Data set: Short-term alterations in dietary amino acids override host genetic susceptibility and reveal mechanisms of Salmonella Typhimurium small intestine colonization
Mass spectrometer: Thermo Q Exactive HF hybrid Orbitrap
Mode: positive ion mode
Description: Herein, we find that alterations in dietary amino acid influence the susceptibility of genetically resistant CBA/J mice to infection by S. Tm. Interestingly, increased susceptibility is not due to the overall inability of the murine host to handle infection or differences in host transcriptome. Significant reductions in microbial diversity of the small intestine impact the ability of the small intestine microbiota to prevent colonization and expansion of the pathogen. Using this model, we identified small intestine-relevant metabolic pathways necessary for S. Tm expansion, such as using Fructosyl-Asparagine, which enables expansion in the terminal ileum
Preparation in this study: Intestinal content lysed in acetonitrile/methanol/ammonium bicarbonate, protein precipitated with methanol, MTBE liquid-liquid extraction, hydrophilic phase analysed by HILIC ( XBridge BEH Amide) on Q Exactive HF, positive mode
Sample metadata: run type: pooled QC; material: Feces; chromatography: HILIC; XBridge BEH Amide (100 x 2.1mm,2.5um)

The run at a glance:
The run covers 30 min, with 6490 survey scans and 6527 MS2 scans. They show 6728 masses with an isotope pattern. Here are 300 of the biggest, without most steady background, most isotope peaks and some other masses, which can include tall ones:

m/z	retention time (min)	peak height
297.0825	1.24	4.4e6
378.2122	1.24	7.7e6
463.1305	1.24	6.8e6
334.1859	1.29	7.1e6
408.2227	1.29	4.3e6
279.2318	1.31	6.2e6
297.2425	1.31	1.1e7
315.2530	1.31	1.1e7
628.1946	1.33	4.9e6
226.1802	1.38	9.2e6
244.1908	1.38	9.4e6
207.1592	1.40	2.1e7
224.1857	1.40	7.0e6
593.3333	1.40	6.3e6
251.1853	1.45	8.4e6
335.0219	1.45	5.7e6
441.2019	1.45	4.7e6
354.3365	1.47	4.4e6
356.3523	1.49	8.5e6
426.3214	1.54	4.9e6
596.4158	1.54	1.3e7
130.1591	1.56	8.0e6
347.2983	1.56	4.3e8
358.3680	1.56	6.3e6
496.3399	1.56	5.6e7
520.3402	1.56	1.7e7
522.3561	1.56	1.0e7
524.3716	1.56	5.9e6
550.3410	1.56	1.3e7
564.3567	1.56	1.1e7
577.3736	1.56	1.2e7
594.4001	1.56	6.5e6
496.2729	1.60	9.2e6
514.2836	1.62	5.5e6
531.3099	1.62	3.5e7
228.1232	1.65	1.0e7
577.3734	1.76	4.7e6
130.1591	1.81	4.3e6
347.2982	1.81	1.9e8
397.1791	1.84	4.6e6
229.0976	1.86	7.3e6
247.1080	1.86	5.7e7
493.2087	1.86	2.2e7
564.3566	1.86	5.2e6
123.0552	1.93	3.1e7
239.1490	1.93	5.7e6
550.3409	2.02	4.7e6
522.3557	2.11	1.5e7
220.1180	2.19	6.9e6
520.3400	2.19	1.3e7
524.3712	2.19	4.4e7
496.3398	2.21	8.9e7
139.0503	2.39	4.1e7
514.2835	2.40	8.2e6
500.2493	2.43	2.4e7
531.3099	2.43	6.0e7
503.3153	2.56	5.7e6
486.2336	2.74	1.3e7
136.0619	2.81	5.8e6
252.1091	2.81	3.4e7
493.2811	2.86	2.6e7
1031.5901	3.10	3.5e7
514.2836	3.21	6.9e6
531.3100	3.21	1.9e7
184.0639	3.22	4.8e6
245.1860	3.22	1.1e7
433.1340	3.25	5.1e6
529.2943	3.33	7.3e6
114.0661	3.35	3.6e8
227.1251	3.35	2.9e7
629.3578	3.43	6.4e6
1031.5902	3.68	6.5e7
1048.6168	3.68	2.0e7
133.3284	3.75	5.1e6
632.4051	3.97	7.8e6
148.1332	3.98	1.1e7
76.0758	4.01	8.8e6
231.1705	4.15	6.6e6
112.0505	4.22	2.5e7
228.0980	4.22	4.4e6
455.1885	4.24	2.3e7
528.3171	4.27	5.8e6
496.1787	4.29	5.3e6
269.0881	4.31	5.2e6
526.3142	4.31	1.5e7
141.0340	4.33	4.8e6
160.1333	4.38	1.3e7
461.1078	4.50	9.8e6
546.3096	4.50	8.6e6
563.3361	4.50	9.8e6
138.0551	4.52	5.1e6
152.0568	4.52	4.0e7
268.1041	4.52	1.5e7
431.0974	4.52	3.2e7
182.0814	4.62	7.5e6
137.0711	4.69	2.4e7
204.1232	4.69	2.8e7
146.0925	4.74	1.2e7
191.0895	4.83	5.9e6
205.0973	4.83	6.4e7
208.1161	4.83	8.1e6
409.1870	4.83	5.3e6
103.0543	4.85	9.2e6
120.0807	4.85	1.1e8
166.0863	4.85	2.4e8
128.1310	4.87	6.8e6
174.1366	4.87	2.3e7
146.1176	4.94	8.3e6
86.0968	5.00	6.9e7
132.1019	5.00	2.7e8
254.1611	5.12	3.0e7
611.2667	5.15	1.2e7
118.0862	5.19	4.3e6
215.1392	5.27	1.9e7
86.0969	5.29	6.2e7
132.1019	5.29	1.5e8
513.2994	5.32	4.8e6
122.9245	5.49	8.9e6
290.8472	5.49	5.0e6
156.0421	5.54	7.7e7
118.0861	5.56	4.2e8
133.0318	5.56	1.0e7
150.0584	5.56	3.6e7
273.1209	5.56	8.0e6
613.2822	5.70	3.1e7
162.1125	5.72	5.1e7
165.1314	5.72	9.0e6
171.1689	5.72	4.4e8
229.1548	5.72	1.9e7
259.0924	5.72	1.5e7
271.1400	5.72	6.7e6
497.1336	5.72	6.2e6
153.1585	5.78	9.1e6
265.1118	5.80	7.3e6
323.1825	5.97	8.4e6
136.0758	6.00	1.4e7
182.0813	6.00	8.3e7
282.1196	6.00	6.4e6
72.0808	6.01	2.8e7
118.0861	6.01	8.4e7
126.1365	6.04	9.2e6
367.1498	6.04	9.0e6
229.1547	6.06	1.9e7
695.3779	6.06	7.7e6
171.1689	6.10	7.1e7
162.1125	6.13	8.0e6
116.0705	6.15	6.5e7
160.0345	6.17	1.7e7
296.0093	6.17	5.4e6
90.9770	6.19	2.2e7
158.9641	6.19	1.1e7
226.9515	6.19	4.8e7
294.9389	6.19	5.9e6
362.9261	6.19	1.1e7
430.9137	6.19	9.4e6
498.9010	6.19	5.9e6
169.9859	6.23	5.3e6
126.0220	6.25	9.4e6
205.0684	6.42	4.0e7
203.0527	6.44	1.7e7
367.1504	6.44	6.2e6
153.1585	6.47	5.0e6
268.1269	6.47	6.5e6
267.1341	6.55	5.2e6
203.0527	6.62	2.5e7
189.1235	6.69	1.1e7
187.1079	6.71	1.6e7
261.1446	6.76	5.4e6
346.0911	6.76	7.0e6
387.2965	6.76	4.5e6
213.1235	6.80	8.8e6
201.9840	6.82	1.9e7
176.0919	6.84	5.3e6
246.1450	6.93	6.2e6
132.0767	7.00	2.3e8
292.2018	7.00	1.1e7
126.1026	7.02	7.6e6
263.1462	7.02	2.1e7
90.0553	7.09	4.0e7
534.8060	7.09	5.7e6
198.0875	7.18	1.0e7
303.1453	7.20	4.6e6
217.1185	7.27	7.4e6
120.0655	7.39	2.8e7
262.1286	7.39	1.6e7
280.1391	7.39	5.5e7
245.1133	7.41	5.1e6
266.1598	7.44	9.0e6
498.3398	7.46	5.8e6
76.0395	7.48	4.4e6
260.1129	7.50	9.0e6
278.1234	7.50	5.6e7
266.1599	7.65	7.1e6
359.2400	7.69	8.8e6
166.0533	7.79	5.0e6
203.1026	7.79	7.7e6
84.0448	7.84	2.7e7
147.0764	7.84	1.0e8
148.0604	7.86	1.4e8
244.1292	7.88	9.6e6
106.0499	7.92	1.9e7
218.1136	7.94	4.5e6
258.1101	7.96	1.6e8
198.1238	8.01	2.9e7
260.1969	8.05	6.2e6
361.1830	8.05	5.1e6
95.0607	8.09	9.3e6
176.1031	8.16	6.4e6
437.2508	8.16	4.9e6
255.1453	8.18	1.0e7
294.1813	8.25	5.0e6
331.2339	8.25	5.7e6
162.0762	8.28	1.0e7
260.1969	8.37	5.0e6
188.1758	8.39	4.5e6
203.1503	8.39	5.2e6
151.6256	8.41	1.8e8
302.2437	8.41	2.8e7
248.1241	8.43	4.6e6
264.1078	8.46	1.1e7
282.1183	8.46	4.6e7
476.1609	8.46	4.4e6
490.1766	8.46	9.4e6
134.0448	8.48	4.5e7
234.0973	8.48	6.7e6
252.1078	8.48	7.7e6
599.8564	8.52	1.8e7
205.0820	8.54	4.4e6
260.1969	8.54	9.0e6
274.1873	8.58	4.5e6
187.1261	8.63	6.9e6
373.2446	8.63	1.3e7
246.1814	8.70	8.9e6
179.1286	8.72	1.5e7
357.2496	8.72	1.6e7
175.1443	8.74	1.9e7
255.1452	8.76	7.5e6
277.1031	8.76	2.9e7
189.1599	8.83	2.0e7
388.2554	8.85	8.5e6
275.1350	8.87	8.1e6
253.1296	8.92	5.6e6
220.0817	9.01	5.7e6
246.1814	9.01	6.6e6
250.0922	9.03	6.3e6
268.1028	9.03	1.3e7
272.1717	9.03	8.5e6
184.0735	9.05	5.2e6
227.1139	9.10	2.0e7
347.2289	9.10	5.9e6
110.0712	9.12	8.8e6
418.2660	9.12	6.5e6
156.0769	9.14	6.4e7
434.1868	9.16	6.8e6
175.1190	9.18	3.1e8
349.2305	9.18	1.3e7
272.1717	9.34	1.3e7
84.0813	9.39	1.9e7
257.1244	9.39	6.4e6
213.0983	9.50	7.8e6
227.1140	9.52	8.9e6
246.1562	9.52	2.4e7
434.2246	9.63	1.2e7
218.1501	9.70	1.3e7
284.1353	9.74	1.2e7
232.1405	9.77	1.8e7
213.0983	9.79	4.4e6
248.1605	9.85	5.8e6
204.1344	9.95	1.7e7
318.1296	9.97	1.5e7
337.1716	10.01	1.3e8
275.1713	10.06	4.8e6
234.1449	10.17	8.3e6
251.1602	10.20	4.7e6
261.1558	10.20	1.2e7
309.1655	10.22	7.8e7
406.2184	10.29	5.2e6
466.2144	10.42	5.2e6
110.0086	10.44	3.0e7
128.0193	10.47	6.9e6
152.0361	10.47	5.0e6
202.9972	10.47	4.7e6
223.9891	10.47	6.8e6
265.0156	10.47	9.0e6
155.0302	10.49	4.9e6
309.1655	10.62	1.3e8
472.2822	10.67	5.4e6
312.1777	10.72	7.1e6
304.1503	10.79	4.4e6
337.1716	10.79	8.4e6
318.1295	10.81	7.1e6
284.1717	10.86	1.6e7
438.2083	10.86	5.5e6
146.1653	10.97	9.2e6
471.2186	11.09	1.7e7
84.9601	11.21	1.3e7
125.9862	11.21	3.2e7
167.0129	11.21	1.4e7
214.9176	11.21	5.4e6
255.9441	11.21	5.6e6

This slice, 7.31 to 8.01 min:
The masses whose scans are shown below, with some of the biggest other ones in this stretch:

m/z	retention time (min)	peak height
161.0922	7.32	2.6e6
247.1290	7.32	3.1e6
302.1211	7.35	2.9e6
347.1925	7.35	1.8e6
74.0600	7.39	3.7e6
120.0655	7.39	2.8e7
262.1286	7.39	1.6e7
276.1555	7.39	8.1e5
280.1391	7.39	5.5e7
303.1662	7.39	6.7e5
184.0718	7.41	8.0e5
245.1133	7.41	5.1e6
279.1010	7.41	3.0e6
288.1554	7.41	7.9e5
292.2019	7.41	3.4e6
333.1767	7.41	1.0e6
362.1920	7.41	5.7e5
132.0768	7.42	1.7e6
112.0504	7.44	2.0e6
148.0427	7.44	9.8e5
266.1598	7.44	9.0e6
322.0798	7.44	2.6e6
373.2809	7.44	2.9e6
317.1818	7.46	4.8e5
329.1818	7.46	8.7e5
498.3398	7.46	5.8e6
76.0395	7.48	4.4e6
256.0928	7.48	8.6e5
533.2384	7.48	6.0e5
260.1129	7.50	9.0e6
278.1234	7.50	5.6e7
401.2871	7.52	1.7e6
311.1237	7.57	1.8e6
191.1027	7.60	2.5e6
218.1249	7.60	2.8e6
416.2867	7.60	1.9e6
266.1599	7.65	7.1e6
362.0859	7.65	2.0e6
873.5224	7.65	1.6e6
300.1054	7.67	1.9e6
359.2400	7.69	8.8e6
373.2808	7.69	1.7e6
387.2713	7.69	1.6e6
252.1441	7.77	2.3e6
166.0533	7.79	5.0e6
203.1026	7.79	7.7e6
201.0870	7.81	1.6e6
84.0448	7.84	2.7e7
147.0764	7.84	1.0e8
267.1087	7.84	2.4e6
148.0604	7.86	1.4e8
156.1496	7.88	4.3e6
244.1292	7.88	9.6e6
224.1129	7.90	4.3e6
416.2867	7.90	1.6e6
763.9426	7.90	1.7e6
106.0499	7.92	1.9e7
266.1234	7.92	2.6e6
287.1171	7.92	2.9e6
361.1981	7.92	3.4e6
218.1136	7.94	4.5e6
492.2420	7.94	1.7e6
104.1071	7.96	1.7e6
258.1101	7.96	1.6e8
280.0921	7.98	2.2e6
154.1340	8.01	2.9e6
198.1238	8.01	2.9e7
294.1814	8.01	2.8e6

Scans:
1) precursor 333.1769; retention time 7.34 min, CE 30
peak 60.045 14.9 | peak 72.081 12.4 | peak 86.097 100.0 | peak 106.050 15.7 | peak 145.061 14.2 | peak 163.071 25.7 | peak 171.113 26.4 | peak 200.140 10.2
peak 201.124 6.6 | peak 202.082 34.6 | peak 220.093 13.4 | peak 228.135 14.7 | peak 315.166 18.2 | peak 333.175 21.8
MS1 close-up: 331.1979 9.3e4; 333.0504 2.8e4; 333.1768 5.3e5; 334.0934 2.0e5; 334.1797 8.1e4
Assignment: Ion C13H25N4O6+, likely [M+H]+ of C13H24N4O6; structure open. Confidence 1.00. Class: Polypeptides.
Peak assignments: 60.045 C2H6NO+; 72.081 C4H10N+; 86.097 C5H12N+; 106.050 C3H8NO3+; 145.061 C5H9N2O3+; 163.071 C5H11N2O4+; 171.113 C8H15N2O2+; 200.140 C9H18N3O2+; 201.124 C9H17N2O3+; 202.082 C7H12N3O4+; 220.093 C7H14N3O5+; 228.135 C10H18N3O3+; 315.166 C13H23N4O5+ loss of H2O; 333.175 C13H25N4O6+ precursor
Candidates for C13H24N4O6 [M+H]+, with the chance of each: CCC(C)C(N)C(=O)NCC(=O)NCC(=O)NC(CO)C(=O)O (in silico): 0.10; CC(C)CC(N)C(=O)NCC(=O)NCC(=O)NC(CO)C(=O)O (in silico): 0.04; none of these: 0.86

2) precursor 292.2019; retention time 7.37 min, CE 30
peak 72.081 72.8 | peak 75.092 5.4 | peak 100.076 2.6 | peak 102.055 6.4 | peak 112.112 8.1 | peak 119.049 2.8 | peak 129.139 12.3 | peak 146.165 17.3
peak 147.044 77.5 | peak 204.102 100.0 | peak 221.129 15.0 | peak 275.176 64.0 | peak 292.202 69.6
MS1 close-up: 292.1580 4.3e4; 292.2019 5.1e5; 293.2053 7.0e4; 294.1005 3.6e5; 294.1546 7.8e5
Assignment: Level 3: related to the [M+H]+ ion of a known compound, NCCCCNCCCNC(=O)C=Cc1ccccc1, with +O (+15.9949 Da). Formula C16H25N3O2, [M+H]+. Most simply an extra oxygen (hydroxylated or oxidized form), position undetermined. The scaffold is a hypothesis.
Peak assignments: 72.081 C4H10N+; 112.112 C7H14N+; 119.049 C8H7O+; 147.044 C9H7O2+; 204.102 C12H14NO2+ loss of C4H12N2; 221.129 C12H17N2O2+ loss of C4H9N; 275.176 C16H23N2O2+ loss of NH3; 292.202 C16H26N3O2+ precursor

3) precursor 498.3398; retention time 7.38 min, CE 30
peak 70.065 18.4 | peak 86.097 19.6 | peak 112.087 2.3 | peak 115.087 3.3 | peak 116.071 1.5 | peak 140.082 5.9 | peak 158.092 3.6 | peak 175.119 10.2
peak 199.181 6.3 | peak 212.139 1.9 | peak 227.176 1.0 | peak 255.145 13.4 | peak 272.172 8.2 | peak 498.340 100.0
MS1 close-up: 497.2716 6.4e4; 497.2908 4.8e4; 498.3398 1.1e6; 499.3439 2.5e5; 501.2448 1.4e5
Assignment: Ion C23H44N7O5+, likely [M+H]+ of C23H43N7O5; structure open. Confidence 1.00.
Peak assignments: 70.065 C4H8N+; 86.097 C5H12N+; 112.087 C5H10N3+; 115.087 C5H11N2O+; 116.071 C5H10NO2+; 140.082 C6H10N3O+; 158.092 C6H12N3O2+; 175.119 C6H15N4O2+; 199.181 C11H23N2O+; 212.139 C10H18N3O2+; 227.176 C12H23N2O2+; 255.145 C11H19N4O3+; 272.172 C11H22N5O3+; 498.340 C23H44N7O5+ precursor
Candidates for C23H43N7O5 [M+H]+, with the chance of each: CCC(C)C(N)C(=O)NC(C(=O)N1CCCC1C(=O)NC(CCCNC(=N)N)C(=O)O)C(C)CC (in silico): 0.06; CCC(C)C(NC(=O)C(N)CC(C)C)C(=O)N1CCCC1C(=O)NC(CCCNC(=N)N)C(=O)O (in silico): 0.04; CCC(C)C(N)C(=O)NC(CC(C)C)C(=O)N1CCCC1C(=O)NC(CCCNC(=N)N)C(=O)O (in silico): 0.04; none of these: 0.86

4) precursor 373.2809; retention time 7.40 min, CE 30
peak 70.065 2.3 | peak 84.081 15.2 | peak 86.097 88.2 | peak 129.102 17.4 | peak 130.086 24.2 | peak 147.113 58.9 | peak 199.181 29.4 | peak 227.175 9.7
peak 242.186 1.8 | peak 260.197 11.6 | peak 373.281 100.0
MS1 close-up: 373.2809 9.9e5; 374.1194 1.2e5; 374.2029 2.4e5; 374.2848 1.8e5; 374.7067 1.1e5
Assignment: Level 2: isoleucylisoleucyllysine | C18H36N4O4 | [M+H]+ | CCC(C)C(N)C(=O)NC(C(=O)NC(CCCCN)C(=O)O)C(C)CC Regioisomers cannot be ruled out by MS2.
Peak assignments: 70.065 C4H8N+; 84.081 C5H10N+; 86.097 C5H12N+; 129.102 C6H13N2O+; 130.086 C6H12NO2+; 147.113 C6H15N2O2+; 199.181 C11H23N2O+; 227.175 C12H23N2O2+; 242.186 C12H24N3O2+; 260.197 C12H26N3O3+; 373.281 C18H37N4O4+ precursor

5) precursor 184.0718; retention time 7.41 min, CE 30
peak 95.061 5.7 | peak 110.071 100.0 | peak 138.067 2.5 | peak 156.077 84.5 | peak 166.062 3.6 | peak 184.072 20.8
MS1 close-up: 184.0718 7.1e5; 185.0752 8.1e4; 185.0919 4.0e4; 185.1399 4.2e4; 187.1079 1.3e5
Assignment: Composition C7H10N3O3+; not identified further. Confidence 1.00. Class: Carboxylic acids and derivatives. Possibly formed in the source.
Peak assignments: 95.061 C5H7N2+ loss of C2H3NO3; 110.071 C5H8N3+ loss of C2H2O3; 156.077 C6H10N3O2+ loss of CO; 184.072 C7H10N3O3+ precursor

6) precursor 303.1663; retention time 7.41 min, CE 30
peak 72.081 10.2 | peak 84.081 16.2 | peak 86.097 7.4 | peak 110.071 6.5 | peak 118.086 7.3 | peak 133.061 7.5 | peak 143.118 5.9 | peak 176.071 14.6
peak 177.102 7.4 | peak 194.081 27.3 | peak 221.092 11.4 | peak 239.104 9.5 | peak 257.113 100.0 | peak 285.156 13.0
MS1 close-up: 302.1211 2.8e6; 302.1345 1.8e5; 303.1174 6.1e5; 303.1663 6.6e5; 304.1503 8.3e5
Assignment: Ion C12H23N4O5+, likely [M+H]+ of C12H22N4O5; structure open. Confidence 0.83.
Peak assignments: 72.081 C4H10N+; 84.081 C5H10N+; 86.097 C5H12N+; 110.071 C5H8N3+; 118.086 C5H12NO2+; 133.061 C4H9N2O3+; 143.118 C7H15N2O+; 176.071 C10H10NO2+; 177.102 C10H13N2O+; 194.081 C10H12NO3+; 221.092 C11H13N2O3+; 239.104 C11H15N2O4+; 257.113 C11H17N2O5+ loss of CH6N2; 285.156 C12H21N4O4+ loss of H2O

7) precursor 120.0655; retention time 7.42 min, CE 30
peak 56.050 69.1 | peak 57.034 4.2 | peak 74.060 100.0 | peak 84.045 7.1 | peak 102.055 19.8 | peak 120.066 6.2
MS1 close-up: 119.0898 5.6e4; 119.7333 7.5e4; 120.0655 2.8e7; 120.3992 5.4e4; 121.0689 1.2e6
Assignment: Composition C4H10NO3+; not identified further. Possibly formed in the source. Confidence 1.00.
Peak assignments: 56.050 C3H6N+ loss of CH2O2 + H2O; 57.034 C3H5O+ loss of CH5NO2; 74.060 C3H8NO+ loss of CH2O2; 84.045 C4H6NO+ loss of 2 H2O; 102.055 C4H8NO2+ loss of H2O; 120.066 C4H10NO3+ precursor

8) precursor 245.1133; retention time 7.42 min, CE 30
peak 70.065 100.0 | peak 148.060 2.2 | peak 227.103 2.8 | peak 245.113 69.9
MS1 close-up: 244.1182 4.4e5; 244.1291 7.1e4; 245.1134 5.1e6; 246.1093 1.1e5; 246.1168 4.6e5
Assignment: Ion C10H17N2O5+, likely [M+H]+ of C10H16N2O5; structure open. Confidence 0.99. Class: Carboxylic acids and derivatives.
Peak assignments: 70.065 C4H8N+; 245.113 C10H17N2O5+ precursor
Candidates for C10H16N2O5 [M+H]+, with the chance of each: Prolylglutamic acid, O=C(O)CCC(NC(=O)C1CCCN1)C(=O)O: 0.48; none of these: 0.52

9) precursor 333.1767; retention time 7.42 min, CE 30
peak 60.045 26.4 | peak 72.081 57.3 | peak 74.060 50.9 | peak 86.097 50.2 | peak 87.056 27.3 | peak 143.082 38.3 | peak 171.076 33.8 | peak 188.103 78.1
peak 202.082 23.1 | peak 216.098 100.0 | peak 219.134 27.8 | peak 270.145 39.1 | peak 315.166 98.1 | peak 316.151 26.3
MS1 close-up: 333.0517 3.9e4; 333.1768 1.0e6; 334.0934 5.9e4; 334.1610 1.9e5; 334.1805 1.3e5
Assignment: Ion C13H25N4O6+, likely [M+H]+ of C13H24N4O6; structure open. Confidence 1.00.
Peak assignments: 60.045 C2H6NO+; 72.081 C4H10N+; 74.060 C3H8NO+; 86.097 C5H12N+; 87.056 C3H7N2O+; 143.082 C6H11N2O2+; 171.076 C7H11N2O3+; 188.103 C7H14N3O3+; 202.082 C7H12N3O4+; 216.098 C8H14N3O4+; 219.134 C9H19N2O4+; 270.145 C12H20N3O4+ loss of CH5NO2; 315.166 C13H23N4O5+ loss of H2O; 316.151 C13H22N3O6+ loss of NH3
Candidates for C13H24N4O6 [M+H]+, with the chance of each: Asn-Thr-Val, CC(C)C(NC(=O)C(NC(=O)C(N)CC(N)=O)C(C)O)C(=O)O: 0.44; none of these: 0.56

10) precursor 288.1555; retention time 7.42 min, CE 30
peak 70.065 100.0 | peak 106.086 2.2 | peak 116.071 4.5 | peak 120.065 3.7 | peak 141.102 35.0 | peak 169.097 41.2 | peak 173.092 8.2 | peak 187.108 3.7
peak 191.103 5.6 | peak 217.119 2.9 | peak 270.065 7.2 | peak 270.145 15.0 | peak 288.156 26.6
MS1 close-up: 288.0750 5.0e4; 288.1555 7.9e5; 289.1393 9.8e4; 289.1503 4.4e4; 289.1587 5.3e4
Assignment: Ion C12H22N3O5+, likely [M+H]+ of C12H21N3O5; structure open. Confidence 0.99.
Peak assignments: 70.065 C4H8N+; 116.071 C5H10NO2+; 141.102 C7H13N2O+; 169.097 C8H13N2O2+; 173.092 C7H13N2O3+; 191.103 C7H15N2O4+ loss of C5H7NO; 270.145 C12H20N3O4+ loss of H2O; 288.156 C12H22N3O5+ precursor
Candidates for C12H21N3O5 [M+H]+, with the chance of each: Pro-Ala-Thr, CC(NC(=O)C1CCCN1)C(=O)NC(C(=O)O)C(C)O: 0.50; none of these: 0.50

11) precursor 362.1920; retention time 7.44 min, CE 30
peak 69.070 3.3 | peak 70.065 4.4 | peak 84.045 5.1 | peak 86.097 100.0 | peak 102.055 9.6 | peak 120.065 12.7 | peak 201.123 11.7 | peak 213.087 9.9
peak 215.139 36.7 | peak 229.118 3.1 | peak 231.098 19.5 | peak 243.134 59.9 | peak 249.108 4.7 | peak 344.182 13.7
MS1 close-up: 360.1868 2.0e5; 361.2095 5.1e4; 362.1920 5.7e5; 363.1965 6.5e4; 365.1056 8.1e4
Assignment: Ion C15H28N3O7+, likely [M+H]+ of C15H27N3O7; structure open. Confidence 0.99. Class: Polypeptides.
Peak assignments: 70.065 C4H8N+; 84.045 C4H6NO+; 86.097 C5H12N+; 102.055 C4H8NO2+; 120.065 C4H10NO3+; 201.123 C9H17N2O3+; 213.087 C9H13N2O4+; 215.139 C10H19N2O3+; 231.098 C9H15N2O5+; 243.134 C11H19N2O4+; 249.108 C9H17N2O6+; 344.182 C15H26N3O6+ loss of H2O
Candidates for C15H27N3O7 [M+H]+, with the chance of each: Ile-Glu-Thr, CCC(C)C(N)C(=O)NC(CCC(=O)O)C(=O)NC(C(=O)O)C(C)O: 0.25; Leu-Glu-Thr, CC(C)CC(N)C(=O)NC(CCC(=O)O)C(=O)NC(C(=O)O)C(C)O: 0.05; none of these: 0.70

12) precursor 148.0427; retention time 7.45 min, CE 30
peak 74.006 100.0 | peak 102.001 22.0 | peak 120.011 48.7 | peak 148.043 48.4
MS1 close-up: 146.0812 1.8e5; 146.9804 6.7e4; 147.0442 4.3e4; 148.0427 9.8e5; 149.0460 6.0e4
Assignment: Composition C5H10NO2S+; not identified further. Confidence 0.99. Class: Carboxylic acids and derivatives.
Peak assignments: 74.006 C2H4NS+ loss of C3H6O2; 102.001 C3H4NOS+ loss of C2H6O; 120.011 C3H6NO2S+ loss of C2H4; 148.043 C5H10NO2S+ precursor

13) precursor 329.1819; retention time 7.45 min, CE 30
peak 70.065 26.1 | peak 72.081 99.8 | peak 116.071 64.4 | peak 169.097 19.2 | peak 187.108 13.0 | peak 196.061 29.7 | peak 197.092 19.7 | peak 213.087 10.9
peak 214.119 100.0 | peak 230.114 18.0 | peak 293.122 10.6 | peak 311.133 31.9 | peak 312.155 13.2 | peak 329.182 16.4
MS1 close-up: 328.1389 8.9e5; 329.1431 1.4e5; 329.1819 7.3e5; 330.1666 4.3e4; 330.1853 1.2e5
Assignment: Composition C14H25N4O5+; not identified further. Confidence 1.00. Class: Polypeptides.
Peak assignments: 70.065 C4H8N+; 72.081 C4H10N+; 116.071 C5H10NO2+; 169.097 C8H13N2O2+; 187.108 C8H15N2O3+; 196.061 C9H10NO4+; 197.092 C9H13N2O3+; 213.087 C9H13N2O4+; 214.119 C9H16N3O3+; 230.114 C9H16N3O4+ loss of C5H9NO; 312.155 C14H22N3O5+ loss of NH3; 329.182 C14H25N4O5+ precursor

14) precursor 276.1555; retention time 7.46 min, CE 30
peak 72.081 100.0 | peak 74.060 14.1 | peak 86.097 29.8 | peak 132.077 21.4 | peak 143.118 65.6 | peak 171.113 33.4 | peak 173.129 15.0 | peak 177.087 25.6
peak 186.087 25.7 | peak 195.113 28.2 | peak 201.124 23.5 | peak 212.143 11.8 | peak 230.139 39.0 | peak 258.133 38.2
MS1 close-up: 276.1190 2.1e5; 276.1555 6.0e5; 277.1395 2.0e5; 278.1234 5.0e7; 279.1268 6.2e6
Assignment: Ion C11H22N3O5+, likely [M+H]+ of C11H21N3O5; structure open. Confidence 1.00.
Peak assignments: 72.081 C4H10N+; 74.060 C3H8NO+; 86.097 C5H12N+; 132.077 C4H10N3O2+; 143.118 C7H15N2O+; 171.113 C8H15N2O2+; 173.129 C8H17N2O2+; 177.087 C6H13N2O4+ loss of C5H9NO; 186.087 C7H12N3O3+ loss of C4H10O2; 195.113 C10H15N2O2+; 201.124 C9H17N2O3+ loss of C2H5NO2

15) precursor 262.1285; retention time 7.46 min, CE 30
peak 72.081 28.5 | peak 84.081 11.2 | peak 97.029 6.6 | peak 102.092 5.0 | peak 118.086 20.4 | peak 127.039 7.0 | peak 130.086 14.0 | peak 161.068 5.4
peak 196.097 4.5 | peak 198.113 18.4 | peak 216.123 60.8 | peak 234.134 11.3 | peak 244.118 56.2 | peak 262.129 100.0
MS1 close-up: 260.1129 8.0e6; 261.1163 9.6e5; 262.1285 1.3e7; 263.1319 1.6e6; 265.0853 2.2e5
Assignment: Composition C11H20NO6+; not identified further. Confidence 1.00. Class: Carboxylic acids and derivatives.
Peak assignments: 72.081 C4H10N+; 84.081 C5H10N+; 97.029 C5H5O2+; 102.092 C5H12NO+; 118.086 C5H12NO2+; 127.039 C6H7O3+; 130.086 C6H12NO2+; 196.097 C10H14NO3+; 198.113 C10H16NO3+ loss of CH2O2 + H2O; 216.123 C10H18NO4+ loss of CH2O2; 234.134 C10H20NO5+ loss of CO; 244.118 C11H18NO5+ loss of H2O; 262.129 C11H20NO6+ precursor

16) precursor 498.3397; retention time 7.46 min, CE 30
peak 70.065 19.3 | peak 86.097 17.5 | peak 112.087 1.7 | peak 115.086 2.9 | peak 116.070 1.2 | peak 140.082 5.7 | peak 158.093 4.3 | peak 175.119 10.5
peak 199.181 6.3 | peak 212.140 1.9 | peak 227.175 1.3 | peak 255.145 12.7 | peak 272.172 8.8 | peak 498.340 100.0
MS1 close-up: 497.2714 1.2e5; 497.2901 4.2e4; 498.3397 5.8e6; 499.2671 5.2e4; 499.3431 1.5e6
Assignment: Ion C23H44N7O5+, likely [M+H]+ of C23H43N7O5; structure open. Confidence 1.00. Class: Polypeptides.
Peak assignments: 70.065 C4H8N+; 86.097 C5H12N+; 112.087 C5H10N3+; 115.086 C5H11N2O+; 116.070 C5H10NO2+; 140.082 C6H10N3O+; 158.093 C6H12N3O2+; 175.119 C6H15N4O2+; 199.181 C11H23N2O+; 212.140 C10H18N3O2+; 227.175 C12H23N2O2+; 255.145 C11H19N4O3+; 272.172 C11H22N5O3+; 498.340 C23H44N7O5+ precursor
Candidates for C23H43N7O5 [M+H]+, with the chance of each: CCC(C)C(N)C(=O)NC(C(=O)N1CCCC1C(=O)NC(CCCNC(=N)N)C(=O)O)C(C)CC (in silico): 0.06; CCC(C)C(NC(=O)C(N)CC(C)C)C(=O)N1CCCC1C(=O)NC(CCCNC(=N)N)C(=O)O (in silico): 0.04; CCC(C)C(N)C(=O)NC(CC(C)C)C(=O)N1CCCC1C(=O)NC(CCCNC(=N)N)C(=O)O (in silico): 0.04; none of these: 0.86

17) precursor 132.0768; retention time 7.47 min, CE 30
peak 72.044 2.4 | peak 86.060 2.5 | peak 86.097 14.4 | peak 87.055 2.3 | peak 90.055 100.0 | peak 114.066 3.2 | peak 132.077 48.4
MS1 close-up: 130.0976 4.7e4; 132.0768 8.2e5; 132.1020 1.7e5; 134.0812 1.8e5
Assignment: Composition C4H10N3O2+; not identified further. Confidence 1.00. Class: Carboxylic acids and derivatives.
Peak assignments: 90.055 C3H8NO2+ loss of CH2N2; 132.077 C4H10N3O2+ precursor

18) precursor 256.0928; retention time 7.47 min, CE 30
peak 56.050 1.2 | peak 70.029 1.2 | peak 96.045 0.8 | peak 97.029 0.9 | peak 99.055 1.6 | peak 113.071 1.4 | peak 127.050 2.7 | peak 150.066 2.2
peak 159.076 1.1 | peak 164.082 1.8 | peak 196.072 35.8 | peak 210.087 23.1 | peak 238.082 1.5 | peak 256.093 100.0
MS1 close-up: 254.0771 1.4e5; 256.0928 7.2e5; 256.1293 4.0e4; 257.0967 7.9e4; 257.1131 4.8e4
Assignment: Composition C10H14N3O5+; not identified further. Confidence 0.99.
Peak assignments: 99.055 C4H7N2O+; 127.050 C5H7N2O2+; 150.066 C7H8N3O+; 164.082 C8H10N3O+ loss of C2H4O4; 196.072 C8H10N3O3+ loss of C2H4O2; 210.087 C9H12N3O3+ loss of CH2O2; 238.082 C10H12N3O4+ loss of H2O; 256.093 C10H14N3O5+ precursor

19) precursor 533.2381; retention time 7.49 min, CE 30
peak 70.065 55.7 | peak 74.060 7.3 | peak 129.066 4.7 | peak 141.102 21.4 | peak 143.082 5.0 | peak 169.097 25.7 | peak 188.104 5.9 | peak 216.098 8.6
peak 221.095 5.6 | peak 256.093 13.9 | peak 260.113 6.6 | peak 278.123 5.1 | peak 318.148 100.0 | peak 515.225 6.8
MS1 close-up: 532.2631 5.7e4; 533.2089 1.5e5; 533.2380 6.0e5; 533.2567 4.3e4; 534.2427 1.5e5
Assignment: Ion C21H37N6O8S+, likely [M+H]+ of C21H36N6O8S; structure open. Confidence 0.73.
Peak assignments: 70.065 C4H8N+; 74.060 C3H8NO+; 129.066 C5H9N2O2+; 141.102 C7H13N2O+; 143.082 C6H11N2O2+; 169.097 C8H13N2O2+; 216.098 C8H14N3O4+; 221.095 C8H17N2O3S+; 256.093 C10H14N3O5+; 260.113 C11H18NO6+; 278.123 C11H20NO7+; 318.148 C13H24N3O4S+
Candidates for C21H36N6O8S [M+H]+, with the chance of each: CSCCC(NC(=O)C(C)NC(=O)C1CCCN1C(=O)C(NC(=O)C(N)CC(N)=O)C(C)O)C(=O)O (in silico): 0.11; none of these: 0.89

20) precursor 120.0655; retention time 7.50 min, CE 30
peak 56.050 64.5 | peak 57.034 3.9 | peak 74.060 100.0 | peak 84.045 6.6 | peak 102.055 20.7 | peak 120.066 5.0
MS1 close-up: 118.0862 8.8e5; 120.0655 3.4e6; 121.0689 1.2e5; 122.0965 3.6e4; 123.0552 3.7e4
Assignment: Composition C4H10NO3+; not identified further. Confidence 1.00. Class: Carboxylic acids and derivatives.
Peak assignments: 56.050 C3H6N+ loss of CH2O2 + H2O; 74.060 C3H8NO+ loss of CH2O2; 84.045 C4H6NO+ loss of 2 H2O; 102.055 C4H8NO2+ loss of H2O; 120.066 C4H10NO3+ precursor

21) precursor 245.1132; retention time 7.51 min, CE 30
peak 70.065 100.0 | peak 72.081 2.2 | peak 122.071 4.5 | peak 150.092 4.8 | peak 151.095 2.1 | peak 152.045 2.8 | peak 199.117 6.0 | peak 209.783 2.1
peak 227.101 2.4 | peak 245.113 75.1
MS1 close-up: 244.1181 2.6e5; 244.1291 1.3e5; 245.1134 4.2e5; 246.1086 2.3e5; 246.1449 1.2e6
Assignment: Ion C10H17N2O5+, likely [M+H]+ of C10H16N2O5; structure open. Confidence 0.95. Class: Carboxylic acids and derivatives.
Peak assignments: 70.065 C4H8N+; 150.092 C9H12NO+ loss of CH5NO4; 245.113 C10H17N2O5+ precursor
Candidates for C10H16N2O5 [M+H]+, with the chance of each: Prolylglutamic acid, O=C(O)CCC(NC(=O)C1CCCN1)C(=O)O: 0.48; none of these: 0.52

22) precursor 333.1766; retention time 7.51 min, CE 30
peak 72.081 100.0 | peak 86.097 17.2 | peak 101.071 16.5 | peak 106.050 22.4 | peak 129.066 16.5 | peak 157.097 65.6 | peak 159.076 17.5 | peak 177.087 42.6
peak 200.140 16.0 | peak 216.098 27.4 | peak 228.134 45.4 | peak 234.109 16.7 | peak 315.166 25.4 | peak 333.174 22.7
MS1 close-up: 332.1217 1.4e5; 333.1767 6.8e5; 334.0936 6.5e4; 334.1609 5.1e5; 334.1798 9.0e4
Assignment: Ion C13H25N4O6+, likely [M+H]+ of C13H24N4O6; structure open. Confidence 0.98. Class: Polypeptides.
Peak assignments: 72.081 C4H10N+; 86.097 C5H12N+; 101.071 C4H9N2O+; 106.050 C3H8NO3+; 129.066 C5H9N2O2+; 157.097 C7H13N2O2+; 159.076 C6H11N2O3+; 177.087 C6H13N2O4+; 200.140 C9H18N3O2+; 216.098 C8H14N3O4+; 228.134 C10H18N3O3+; 234.109 C8H16N3O5+ loss of C5H9NO; 315.166 C13H23N4O5+ loss of H2O; 333.174 C13H25N4O6+ precursor
Candidates for C13H24N4O6 [M+H]+, with the chance of each: CC(NC(=O)CNC(=O)C(N)C(C)C)C(=O)NC(CO)C(=O)O (in silico): 0.22; none of these: 0.78

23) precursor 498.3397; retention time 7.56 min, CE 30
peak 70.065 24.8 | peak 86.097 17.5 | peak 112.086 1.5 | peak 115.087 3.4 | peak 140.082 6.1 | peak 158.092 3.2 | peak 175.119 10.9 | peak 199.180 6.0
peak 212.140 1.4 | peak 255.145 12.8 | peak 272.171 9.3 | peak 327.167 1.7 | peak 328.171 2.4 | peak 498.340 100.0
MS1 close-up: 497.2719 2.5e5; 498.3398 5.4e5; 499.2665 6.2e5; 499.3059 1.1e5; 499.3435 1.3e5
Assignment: Ion C23H44N7O5+, likely [M+H]+ of C23H43N7O5; structure open. Confidence 0.99.
Peak assignments: 70.065 C4H8N+; 86.097 C5H12N+; 112.086 C5H10N3+; 115.087 C5H11N2O+; 140.082 C6H10N3O+; 158.092 C6H12N3O2+; 175.119 C6H15N4O2+; 199.180 C11H23N2O+; 212.140 C10H18N3O2+; 255.145 C11H19N4O3+; 272.171 C11H22N5O3+; 327.167 C14H23N4O5+; 498.340 C23H44N7O5+ precursor
Candidates for C23H43N7O5 [M+H]+, with the chance of each: CCC(C)C(N)C(=O)NC(C(=O)N1CCCC1C(=O)NC(CCCNC(=N)N)C(=O)O)C(C)CC (in silico): 0.06; CCC(C)C(NC(=O)C(N)CC(C)C)C(=O)N1CCCC1C(=O)NC(CCCNC(=N)N)C(=O)O (in silico): 0.04; CCC(C)C(N)C(=O)NC(CC(C)C)C(=O)N1CCCC1C(=O)NC(CCCNC(=N)N)C(=O)O (in silico): 0.04; none of these: 0.86

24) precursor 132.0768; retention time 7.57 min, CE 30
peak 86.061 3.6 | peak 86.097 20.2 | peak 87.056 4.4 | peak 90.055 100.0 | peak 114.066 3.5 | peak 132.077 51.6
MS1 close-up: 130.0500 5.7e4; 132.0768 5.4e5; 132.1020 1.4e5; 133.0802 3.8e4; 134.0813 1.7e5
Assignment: Likely Creatine, CN(CC(=O)O)C(=N)N (C4H9N3O2, [M+H]+). Confidence 0.89.
Peak assignments: 87.056 C3H7N2O+ loss of CH3NO; 90.055 C3H8NO2+ loss of CH2N2; 132.077 C4H10N3O2+ precursor
Candidates for C4H9N3O2 [M+H]+, with the chance of each: Creatine, CN(CC(=O)O)C(=N)N: 0.89; none of these: 0.11

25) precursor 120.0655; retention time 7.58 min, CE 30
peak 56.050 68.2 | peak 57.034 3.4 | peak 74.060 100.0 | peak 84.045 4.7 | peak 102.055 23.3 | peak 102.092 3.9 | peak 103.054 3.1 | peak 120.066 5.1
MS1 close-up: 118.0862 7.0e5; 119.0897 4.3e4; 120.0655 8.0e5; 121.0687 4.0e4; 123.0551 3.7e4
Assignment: Composition C4H10NO3+; not identified further. Confidence 1.00.
Peak assignments: 56.050 C3H6N+ loss of CH2O2 + H2O; 74.060 C3H8NO+ loss of CH2O2; 84.045 C4H6NO+ loss of 2 H2O; 102.055 C4H8NO2+ loss of H2O; 120.066 C4H10NO3+ precursor

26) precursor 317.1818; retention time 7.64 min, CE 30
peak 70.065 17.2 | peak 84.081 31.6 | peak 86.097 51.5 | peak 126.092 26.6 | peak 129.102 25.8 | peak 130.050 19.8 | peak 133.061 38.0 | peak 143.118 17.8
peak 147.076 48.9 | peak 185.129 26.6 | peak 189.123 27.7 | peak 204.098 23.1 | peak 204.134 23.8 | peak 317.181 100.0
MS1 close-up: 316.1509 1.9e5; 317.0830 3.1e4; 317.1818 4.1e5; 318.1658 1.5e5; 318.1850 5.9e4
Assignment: Ion C13H25N4O5+, likely [M+H]+ of C13H24N4O5; structure open. Confidence 0.93.
Peak assignments: 70.065 C4H8N+; 84.081 C5H10N+; 86.097 C5H12N+; 126.092 C7H12NO+; 129.102 C6H13N2O+; 130.050 C5H8NO3+; 133.061 C4H9N2O3+; 143.118 C7H15N2O+; 147.076 C5H11N2O3+; 185.129 C9H17N2O2+; 189.123 C8H17N2O3+; 204.098 C7H14N3O4+; 204.134 C8H18N3O3+; 317.181 C13H25N4O5+ precursor
Candidates for C13H24N4O5 [M+H]+, with the chance of each: Gly-Ile-Gln, CCC(C)C(NC(=O)CN)C(=O)NC(CCC(N)=O)C(=O)O: 0.09; Gly-Leu-Gln, CC(C)CC(NC(=O)CN)C(=O)NC(CCC(N)=O)C(=O)O: 0.05; Leu-Ala-Asn, CC(C)CC(N)C(=O)NC(C)C(=O)NC(CC(N)=O)C(=O)O: 0.04; none of these: 0.82

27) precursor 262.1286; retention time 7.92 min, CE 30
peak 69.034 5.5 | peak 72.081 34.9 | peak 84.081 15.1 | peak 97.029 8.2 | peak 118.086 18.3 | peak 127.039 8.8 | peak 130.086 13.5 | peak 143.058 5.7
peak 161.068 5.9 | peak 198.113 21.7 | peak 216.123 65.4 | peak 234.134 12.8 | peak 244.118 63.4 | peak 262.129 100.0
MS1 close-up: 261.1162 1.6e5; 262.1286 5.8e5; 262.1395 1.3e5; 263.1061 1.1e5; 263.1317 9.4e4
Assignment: Composition C11H20NO6+; not identified further. Confidence 1.00. Class: Carboxylic acids and derivatives.
Peak assignments: 69.034 C4H5O+; 72.081 C4H10N+; 84.081 C5H10N+; 97.029 C5H5O2+; 118.086 C5H12NO2+; 127.039 C6H7O3+; 130.086 C6H12NO2+; 198.113 C10H16NO3+ loss of CH2O2 + H2O; 216.123 C10H18NO4+ loss of CH2O2; 234.134 C10H20NO5+ loss of CO; 244.118 C11H18NO5+ loss of H2O; 262.129 C11H20NO6+ precursor

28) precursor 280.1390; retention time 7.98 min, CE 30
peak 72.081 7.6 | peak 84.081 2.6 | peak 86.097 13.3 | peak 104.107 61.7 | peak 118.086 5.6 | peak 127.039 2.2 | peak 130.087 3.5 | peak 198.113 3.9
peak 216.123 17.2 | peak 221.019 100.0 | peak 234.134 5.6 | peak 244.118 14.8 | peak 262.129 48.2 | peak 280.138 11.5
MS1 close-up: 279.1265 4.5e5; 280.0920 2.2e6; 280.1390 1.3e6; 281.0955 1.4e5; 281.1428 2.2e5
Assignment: Ion C11H22NO7+, likely [M+H]+ of C11H21NO7; structure open. Confidence 0.97. Class: Carboxylic acids and derivatives. The spectrum may be mixed.
Peak assignments: 72.081 C4H10N+; 86.097 C5H12N+; 104.107 C5H14NO+; 118.086 C5H12NO2+; 216.123 C10H18NO4+ loss of CH2O2 + H2O; 234.134 C10H20NO5+ loss of CH2O2; 244.118 C11H18NO5+ loss of 2 H2O; 262.129 C11H20NO6+ loss of H2O; 280.138 C11H22NO7+ precursor
Candidates for C11H21NO7 [M+H]+, with the chance of each: N-(1-Deoxy-1-fructosyl)valine, CC(C)C(NCC1(O)OC(CO)C(O)C1O)C(=O)O: 0.07; N-(1-deoxy-fructopyranos-1-yl)-valine betaine, CC(C)C(NCC1(O)OCC(O)C(O)C1O)C(=O)O: 0.06; CC(C)C(NC(C=O)C(O)C(O)C(O)CO)C(=O)O: 0.05; CC(C)C(NCC(=O)C(O)C(O)C(O)CO)C(=O)O: 0.05; none of these: 0.77

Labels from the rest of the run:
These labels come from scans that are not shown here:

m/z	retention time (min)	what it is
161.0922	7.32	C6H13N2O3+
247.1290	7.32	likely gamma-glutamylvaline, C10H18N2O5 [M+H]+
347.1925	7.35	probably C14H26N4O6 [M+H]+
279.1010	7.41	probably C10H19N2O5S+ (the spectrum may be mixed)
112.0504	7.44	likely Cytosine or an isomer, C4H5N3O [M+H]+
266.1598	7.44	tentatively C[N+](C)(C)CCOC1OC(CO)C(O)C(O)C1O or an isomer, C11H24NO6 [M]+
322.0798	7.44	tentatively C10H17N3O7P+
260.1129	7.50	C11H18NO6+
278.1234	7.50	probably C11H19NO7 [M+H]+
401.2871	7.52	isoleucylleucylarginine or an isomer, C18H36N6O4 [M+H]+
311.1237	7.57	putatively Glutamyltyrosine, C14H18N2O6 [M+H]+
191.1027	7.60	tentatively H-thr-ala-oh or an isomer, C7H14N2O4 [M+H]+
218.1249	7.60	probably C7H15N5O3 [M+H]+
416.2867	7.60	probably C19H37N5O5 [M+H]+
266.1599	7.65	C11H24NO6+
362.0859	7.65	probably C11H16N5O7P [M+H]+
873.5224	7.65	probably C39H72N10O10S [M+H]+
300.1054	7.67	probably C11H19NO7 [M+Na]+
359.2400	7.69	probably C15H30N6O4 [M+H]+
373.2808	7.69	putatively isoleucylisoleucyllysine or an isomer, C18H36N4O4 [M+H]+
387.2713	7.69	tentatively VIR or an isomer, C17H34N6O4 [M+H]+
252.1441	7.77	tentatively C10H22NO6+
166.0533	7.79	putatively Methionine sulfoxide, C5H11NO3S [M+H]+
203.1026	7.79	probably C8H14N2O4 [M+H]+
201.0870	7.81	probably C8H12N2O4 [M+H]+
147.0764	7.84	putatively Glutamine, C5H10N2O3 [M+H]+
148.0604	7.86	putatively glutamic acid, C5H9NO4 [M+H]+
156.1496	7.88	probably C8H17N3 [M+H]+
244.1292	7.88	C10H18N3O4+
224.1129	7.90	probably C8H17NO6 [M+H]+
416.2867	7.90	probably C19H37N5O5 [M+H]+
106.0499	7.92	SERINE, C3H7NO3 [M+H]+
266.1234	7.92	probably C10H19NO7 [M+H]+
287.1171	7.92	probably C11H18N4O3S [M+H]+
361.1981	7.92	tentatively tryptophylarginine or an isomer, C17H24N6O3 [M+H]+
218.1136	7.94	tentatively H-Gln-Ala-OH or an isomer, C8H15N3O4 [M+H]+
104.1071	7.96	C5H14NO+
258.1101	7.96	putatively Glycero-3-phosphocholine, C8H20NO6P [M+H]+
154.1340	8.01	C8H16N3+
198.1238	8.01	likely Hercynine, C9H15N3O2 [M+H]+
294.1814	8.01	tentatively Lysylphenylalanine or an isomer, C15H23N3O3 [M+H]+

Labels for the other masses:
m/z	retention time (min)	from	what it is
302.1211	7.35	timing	probably [M+Na]+ of the molecule that gives 280.1391 (C11H21NO7)
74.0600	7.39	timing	probably an in-source fragment of the molecule that gives 120.0655 (C4H10NO3+)
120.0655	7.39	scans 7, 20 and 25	C4H10NO3+
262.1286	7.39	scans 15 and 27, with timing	probably [M+H-H2O]+ of the molecule that gives 280.1391 (C11H21NO7)
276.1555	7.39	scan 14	probably C11H21N3O5 [M+H]+
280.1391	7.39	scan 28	probably C11H21NO7 [M+H]+ (the spectrum may be mixed)
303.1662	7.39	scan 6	probably C12H22N4O5 [M+H]+
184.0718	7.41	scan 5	C7H10N3O3+
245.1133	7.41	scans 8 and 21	probably C10H16N2O5 [M+H]+
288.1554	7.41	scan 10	probably C12H21N3O5 [M+H]+
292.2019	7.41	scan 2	probably C16H25N3O2 [M+H]+
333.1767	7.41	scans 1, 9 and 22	probably C13H24N4O6 [M+H]+
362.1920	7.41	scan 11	probably C15H27N3O7 [M+H]+
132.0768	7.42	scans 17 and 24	likely Creatine, C4H9N3O2 [M+H]+
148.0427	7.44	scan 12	C5H10NO2S+
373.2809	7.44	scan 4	putatively isoleucylisoleucyllysine or an isomer, C18H36N4O4 [M+H]+
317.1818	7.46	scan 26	probably C13H24N4O5 [M+H]+
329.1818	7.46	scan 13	C14H25N4O5+
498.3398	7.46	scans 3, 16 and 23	probably C23H43N7O5 [M+H]+
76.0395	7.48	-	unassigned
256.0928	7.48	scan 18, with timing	C10H14N3O5+, probably an in-source fragment of the molecule that gives 533.2384 (C21H36N6O8S)
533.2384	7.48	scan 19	probably C21H36N6O8S [M+H]+
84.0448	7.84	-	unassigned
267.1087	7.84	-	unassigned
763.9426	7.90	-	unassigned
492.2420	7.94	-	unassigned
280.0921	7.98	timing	probably [M+Na]+ of the molecule that gives 258.1101 (putatively Glycero-3-phosphocholine)

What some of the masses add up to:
- At 7.39 min, 3 masses probably come from one molecule, C11H21NO7: 280.1391 [M+H]+, 302.1211 [M+Na]+ and 262.1286 [M+H-H2O]+.
- At 7.48 min, 2 masses probably come from one molecule, C21H36N6O8S: 533.2384 [M+H]+ and 256.0928 fragment.
- At 7.96 min, 2 masses probably come from one molecule, putatively Glycero-3-phosphocholine (C8H20NO6P): 258.1101 [M+H]+ and 280.0921 [M+Na]+.